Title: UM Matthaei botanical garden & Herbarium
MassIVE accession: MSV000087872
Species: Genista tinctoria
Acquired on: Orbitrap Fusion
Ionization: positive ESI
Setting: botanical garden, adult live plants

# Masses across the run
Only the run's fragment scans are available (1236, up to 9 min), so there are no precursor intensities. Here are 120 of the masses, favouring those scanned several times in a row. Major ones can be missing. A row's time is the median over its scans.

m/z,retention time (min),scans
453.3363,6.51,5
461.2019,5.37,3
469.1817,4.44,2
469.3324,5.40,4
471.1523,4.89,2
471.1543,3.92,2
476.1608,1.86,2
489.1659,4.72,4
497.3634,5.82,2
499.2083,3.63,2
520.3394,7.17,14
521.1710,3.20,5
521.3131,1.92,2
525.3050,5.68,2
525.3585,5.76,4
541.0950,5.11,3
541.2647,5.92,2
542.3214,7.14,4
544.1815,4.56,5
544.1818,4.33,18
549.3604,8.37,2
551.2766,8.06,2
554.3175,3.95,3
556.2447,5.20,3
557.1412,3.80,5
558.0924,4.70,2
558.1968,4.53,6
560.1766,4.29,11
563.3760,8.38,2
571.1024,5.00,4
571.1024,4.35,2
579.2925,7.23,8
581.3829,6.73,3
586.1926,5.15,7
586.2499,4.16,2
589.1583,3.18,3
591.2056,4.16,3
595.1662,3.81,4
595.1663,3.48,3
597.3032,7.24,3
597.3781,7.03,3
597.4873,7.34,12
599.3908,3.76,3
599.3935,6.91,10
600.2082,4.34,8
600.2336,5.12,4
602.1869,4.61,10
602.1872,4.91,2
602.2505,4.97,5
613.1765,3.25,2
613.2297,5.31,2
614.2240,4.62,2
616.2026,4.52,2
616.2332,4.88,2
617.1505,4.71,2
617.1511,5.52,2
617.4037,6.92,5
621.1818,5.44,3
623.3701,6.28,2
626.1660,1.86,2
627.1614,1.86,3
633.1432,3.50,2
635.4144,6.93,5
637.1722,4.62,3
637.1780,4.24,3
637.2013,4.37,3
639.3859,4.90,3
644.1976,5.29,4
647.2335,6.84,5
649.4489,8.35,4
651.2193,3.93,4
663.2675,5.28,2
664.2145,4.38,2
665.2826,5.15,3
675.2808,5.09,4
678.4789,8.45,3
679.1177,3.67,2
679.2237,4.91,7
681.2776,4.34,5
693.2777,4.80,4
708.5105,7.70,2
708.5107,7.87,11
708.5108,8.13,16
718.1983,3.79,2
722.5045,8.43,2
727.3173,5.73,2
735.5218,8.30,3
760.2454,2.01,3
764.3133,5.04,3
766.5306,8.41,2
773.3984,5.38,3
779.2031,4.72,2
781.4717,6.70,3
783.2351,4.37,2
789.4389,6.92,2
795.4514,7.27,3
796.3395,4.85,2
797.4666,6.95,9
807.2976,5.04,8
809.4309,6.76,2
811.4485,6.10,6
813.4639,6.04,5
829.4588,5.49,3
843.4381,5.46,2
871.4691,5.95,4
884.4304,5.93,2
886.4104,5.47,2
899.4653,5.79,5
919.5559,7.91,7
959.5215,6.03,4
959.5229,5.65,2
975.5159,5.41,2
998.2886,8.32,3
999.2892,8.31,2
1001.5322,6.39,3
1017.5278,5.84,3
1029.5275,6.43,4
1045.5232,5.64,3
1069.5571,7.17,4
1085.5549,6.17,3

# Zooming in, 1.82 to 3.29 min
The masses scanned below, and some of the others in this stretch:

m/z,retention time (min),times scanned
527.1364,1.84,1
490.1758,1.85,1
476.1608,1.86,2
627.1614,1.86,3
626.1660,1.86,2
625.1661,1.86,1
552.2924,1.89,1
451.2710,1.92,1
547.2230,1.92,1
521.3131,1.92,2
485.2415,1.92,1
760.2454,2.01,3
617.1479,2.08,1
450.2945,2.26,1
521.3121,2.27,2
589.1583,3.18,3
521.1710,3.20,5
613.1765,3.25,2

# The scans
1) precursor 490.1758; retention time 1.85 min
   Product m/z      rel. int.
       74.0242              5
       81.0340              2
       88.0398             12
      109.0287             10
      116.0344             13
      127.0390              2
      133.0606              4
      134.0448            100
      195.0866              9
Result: The ion is C17H32NO15+. A better scan would help confirm this.
Peaks: m/z 109.0287 C6H5O2+; m/z 195.0866 C7H15O6+

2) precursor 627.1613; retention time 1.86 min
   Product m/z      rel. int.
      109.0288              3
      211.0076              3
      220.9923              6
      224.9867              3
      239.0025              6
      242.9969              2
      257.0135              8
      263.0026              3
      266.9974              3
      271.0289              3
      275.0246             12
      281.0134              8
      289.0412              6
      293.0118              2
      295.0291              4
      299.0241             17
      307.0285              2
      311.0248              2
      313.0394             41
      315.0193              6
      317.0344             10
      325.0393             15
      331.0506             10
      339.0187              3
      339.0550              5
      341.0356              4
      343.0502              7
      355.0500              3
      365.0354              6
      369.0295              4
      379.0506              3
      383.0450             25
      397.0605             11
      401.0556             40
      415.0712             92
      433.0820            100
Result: Candidate ion formulas, none certain: C24H35O17S+ 0.31. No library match.

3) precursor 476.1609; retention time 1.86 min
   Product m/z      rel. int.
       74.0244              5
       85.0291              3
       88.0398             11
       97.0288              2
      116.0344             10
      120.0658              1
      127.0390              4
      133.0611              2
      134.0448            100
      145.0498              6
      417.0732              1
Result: The ion is C16H30NO15+. A better scan would help confirm this.
Peaks: m/z 145.0498 C6H9O4+

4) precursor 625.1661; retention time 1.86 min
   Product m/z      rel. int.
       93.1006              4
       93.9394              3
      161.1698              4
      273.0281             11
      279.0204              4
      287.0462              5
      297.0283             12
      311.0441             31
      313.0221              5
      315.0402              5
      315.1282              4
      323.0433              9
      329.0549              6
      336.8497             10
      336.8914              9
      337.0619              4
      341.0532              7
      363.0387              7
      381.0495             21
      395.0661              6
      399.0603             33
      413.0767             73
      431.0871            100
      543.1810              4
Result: Candidate ion formulas, none certain: C30H29N2O13+ 0.13. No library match.

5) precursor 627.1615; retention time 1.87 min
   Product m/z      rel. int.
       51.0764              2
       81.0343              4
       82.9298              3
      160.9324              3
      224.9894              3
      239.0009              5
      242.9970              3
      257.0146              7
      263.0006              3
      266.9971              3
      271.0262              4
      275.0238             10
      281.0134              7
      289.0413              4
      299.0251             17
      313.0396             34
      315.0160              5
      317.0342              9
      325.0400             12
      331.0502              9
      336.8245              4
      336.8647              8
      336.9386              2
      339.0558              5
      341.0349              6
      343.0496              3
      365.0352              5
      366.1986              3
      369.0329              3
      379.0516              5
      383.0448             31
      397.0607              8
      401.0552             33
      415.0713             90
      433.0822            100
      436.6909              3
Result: Candidate ion formulas, none certain: C24H35O17S+ 0.28. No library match.

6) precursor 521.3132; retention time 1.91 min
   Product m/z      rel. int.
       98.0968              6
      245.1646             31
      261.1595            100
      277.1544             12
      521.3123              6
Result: Best ion formula, uncertain: C30H41N4O4+.
Peaks: m/z 98.0968 C6H12N+; m/z 245.1646 C15H21N2O+; m/z 261.1595 C15H21N2O2+; m/z 277.1544 C15H21N2O3+; m/z 521.3123 C30H41N4O4+ (precursor)

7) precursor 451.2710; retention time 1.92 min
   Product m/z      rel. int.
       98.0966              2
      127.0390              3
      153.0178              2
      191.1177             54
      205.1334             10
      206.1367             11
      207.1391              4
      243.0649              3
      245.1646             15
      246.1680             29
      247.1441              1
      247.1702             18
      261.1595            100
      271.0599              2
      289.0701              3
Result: Best ion formula, uncertain: C26H35N4O3+.
Peaks: m/z 191.1177 C11H15N2O+; m/z 205.1334 C12H17N2O+; m/z 245.1646 C15H21N2O+; m/z 247.1702 C16H23O2+; m/z 261.1595 C15H21N2O2+

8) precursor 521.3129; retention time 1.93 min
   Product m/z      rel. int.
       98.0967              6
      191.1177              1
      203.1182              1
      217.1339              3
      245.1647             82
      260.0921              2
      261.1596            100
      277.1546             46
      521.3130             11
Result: Best ion formula, uncertain: C30H41N4O4+.
Peaks: m/z 98.0967 C6H12N+; m/z 245.1647 C15H21N2O+; m/z 261.1596 C15H21N2O2+; m/z 277.1546 C15H21N2O3+; m/z 521.3130 C30H41N4O4+ (precursor)

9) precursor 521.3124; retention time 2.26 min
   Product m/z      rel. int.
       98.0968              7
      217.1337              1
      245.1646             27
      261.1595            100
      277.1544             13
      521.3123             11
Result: Best ion formula, uncertain: C30H41N4O4+.
Peaks: m/z 98.0968 C6H12N+; m/z 245.1646 C15H21N2O+; m/z 261.1595 C15H21N2O2+; m/z 277.1544 C15H21N2O3+; m/z 521.3123 C30H41N4O4+ (precursor)

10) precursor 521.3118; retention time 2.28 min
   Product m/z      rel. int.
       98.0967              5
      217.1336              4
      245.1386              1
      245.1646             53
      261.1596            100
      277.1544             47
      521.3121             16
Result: Best ion formula, uncertain: C30H41N4O4+.
Peaks: m/z 98.0967 C6H12N+; m/z 245.1646 C15H21N2O+; m/z 261.1596 C15H21N2O2+; m/z 277.1544 C15H21N2O3+; m/z 521.3121 C30H41N4O4+ (precursor)

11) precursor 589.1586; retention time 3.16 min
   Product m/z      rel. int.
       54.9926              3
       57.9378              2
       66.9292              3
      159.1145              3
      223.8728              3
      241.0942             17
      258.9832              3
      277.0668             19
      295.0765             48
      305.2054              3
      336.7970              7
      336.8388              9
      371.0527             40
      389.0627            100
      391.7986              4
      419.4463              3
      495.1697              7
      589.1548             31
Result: Candidate ion formulas, none certain: C32H26N2NaO8+ 0.21. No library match.

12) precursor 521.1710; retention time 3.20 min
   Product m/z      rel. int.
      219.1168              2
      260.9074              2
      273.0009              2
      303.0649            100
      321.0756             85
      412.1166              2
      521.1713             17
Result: Candidate ion formulas, none certain: C31H25N2O6+ 0.15. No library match.

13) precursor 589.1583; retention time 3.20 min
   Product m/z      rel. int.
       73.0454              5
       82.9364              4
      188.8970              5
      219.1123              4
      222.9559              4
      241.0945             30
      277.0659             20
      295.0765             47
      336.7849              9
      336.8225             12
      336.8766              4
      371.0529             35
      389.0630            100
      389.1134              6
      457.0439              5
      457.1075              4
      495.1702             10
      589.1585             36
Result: Candidate ion formulas, none certain: C32H26N2NaO8+ 0.26. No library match.

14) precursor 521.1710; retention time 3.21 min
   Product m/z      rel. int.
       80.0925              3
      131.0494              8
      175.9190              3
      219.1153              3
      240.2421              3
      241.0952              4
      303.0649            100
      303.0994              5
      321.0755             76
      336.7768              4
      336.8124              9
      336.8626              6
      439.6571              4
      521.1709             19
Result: Candidate ion formulas, none certain: C31H25N2O6+ 0.18. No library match.

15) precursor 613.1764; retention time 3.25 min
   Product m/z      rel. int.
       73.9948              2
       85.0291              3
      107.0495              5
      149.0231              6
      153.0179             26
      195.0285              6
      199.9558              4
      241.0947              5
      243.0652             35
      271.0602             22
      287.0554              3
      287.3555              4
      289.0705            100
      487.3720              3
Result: The ion is C27H33O16+. Likely class: Flavonoids.
Peaks: m/z 107.0495 C7H7O+; m/z 149.0231 C8H5O3+; m/z 153.0179 C7H5O4+; m/z 195.0285 C9H7O5+; m/z 243.0652 C14H11O4+; m/z 271.0602 C15H11O5+; m/z 289.0705 C15H13O6+

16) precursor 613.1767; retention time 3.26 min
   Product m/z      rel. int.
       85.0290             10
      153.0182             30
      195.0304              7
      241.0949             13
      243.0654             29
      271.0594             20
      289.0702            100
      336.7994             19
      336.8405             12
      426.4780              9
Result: C27H33O16+; most likely C27H32O16 as [M+H]+. No structure assigned. Likely class: Flavonoids.
Peaks: m/z 85.0290 C4H5O2+; m/z 153.0182 C7H5O4+; m/z 243.0654 C14H11O4+; m/z 271.0594 C15H11O5+; m/z 289.0702 C15H13O6+

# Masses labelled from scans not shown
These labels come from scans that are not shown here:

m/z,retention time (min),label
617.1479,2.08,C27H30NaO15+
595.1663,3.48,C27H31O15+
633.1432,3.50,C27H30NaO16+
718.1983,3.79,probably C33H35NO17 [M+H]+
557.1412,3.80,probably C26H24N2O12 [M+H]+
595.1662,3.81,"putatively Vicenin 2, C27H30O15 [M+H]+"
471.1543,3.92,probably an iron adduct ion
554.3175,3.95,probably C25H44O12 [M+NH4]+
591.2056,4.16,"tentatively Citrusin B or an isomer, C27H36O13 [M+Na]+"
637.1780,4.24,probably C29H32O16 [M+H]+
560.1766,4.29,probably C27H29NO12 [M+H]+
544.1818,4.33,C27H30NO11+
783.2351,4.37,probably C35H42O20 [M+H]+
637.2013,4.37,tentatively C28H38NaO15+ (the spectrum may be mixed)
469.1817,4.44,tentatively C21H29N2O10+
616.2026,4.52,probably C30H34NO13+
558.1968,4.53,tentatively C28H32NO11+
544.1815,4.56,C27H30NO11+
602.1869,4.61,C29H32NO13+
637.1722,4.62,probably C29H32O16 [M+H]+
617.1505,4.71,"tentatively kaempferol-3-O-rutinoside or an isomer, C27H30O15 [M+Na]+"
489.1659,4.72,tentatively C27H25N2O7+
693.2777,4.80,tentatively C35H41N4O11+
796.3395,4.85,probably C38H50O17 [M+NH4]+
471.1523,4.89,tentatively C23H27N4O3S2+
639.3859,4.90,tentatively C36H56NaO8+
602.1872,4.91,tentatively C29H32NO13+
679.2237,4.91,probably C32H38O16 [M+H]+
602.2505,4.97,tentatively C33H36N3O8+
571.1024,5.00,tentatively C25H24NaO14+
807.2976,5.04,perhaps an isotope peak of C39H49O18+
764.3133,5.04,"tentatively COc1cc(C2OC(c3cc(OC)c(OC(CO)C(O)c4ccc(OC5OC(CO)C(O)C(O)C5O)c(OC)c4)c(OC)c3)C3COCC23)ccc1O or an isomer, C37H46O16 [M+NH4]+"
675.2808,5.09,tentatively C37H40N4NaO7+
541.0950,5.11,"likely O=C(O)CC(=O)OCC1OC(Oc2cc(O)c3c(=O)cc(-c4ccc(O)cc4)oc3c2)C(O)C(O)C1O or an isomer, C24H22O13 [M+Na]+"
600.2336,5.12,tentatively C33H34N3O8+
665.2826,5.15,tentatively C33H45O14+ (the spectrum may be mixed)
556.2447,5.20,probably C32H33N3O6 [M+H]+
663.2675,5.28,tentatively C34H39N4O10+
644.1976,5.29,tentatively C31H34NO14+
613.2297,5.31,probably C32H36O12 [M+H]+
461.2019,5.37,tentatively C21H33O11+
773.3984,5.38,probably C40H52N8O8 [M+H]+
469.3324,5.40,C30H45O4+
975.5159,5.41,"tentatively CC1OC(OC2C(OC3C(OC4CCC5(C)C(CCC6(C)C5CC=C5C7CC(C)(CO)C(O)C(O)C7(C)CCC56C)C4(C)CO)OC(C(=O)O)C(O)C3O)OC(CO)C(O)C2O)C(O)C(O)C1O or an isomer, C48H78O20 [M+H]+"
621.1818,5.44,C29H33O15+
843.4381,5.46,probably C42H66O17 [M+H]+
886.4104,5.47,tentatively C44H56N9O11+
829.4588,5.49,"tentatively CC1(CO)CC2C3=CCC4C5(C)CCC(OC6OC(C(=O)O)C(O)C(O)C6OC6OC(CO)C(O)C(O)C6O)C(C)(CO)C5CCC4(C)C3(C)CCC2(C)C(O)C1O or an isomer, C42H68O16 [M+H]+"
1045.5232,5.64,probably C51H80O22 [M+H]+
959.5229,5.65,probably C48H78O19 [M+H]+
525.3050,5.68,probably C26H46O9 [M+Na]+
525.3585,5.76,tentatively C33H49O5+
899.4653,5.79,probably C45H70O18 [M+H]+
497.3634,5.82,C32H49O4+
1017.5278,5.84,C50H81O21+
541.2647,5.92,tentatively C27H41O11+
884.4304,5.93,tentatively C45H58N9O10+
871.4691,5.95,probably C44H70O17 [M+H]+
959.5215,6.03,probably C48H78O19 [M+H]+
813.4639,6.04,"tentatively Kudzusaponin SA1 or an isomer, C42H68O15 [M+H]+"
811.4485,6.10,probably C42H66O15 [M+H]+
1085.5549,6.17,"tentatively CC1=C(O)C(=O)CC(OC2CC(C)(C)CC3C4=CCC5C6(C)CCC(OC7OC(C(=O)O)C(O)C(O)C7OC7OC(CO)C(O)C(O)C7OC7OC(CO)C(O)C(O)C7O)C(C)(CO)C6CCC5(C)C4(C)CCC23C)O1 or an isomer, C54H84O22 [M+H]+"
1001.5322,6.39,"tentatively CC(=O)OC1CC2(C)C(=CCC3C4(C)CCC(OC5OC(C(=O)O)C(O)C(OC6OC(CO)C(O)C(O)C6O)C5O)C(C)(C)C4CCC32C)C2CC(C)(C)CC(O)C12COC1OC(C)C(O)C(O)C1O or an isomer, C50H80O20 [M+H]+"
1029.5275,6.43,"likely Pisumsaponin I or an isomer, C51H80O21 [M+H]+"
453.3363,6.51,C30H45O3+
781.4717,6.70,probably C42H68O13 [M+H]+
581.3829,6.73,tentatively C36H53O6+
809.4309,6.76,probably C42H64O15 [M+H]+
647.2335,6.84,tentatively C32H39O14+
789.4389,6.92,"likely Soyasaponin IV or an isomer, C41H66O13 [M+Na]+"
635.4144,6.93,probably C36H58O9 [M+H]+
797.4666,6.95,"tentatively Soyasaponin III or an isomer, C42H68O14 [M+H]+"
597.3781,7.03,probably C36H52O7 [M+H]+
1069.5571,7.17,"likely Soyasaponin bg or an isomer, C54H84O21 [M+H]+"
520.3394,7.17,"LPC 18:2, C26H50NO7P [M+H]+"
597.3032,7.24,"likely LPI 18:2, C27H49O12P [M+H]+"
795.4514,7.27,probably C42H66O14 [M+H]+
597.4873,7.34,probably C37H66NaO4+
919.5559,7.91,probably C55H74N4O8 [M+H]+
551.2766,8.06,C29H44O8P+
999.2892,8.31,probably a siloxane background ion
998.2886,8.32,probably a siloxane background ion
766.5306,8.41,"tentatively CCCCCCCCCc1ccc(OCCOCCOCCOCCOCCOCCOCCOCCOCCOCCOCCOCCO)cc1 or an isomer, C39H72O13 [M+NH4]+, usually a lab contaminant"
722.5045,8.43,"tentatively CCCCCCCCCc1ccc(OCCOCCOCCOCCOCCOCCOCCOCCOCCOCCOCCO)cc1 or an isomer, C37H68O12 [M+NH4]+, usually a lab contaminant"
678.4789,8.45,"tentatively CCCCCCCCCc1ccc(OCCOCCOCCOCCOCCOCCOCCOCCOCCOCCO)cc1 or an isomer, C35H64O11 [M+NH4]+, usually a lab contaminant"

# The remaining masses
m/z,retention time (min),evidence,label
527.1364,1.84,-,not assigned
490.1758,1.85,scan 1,probably C17H32NO15+
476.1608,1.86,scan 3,probably C16H30NO15+
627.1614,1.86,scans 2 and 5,not assigned
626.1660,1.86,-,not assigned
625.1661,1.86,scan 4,not assigned
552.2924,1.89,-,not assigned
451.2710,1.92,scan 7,tentatively C26H35N4O3+
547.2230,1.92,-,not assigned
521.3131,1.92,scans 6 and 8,tentatively C30H41N4O4+
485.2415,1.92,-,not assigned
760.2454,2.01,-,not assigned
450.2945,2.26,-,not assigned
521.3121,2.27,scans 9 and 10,tentatively C30H41N4O4+
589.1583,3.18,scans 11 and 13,not assigned
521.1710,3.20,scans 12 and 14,not assigned
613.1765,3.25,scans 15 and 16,probably C27H32O16 [M+H]+
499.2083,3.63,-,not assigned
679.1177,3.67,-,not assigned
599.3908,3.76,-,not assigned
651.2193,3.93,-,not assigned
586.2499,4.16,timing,probably [M+NH4]+ of the molecule that gives 591.2056 (tentatively Citrusin B or an isomer)
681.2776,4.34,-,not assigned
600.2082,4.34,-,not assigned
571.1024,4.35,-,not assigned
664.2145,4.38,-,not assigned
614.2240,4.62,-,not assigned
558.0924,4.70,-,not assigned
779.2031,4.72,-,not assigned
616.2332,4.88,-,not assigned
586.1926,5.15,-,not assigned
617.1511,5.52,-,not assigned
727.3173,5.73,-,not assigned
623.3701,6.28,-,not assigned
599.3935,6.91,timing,probably [M+H-2H2O]+ of the molecule that gives 635.4144 (C36H58O9)
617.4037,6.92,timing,probably [M+H-H2O]+ of the molecule that gives 635.4144 (C36H58O9)
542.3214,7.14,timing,probably [M+Na]+ of the molecule that gives 520.3394 (LPC 18:2)
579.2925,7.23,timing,probably [M+H-H2O]+ of the molecule that gives 597.3032 (likely LPI 18:2)
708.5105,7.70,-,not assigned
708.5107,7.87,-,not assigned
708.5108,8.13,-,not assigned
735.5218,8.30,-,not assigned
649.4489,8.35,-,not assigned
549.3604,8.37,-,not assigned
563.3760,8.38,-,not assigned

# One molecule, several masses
- At 4.16 min, 2 masses probably come from one molecule, tentatively Citrusin B or an isomer (C27H36O13): 591.2056 [M+Na]+ and 586.2499 [M+NH4]+.
- At 6.93 min, 3 masses probably come from one molecule, C36H58O9: 635.4144 [M+H]+, 617.4037 [M+H-H2O]+ and 599.3935 [M+H-2H2O]+.
- At 7.17 min, 2 masses probably come from one molecule, LPC 18:2 (C26H50NO7P): 520.3394 [M+H]+ and 542.3214 [M+Na]+.
- At 7.24 min, 2 masses probably come from one molecule, likely LPI 18:2 (C27H49O12P): 597.3032 [M+H]+ and 579.2925 [M+H-H2O]+.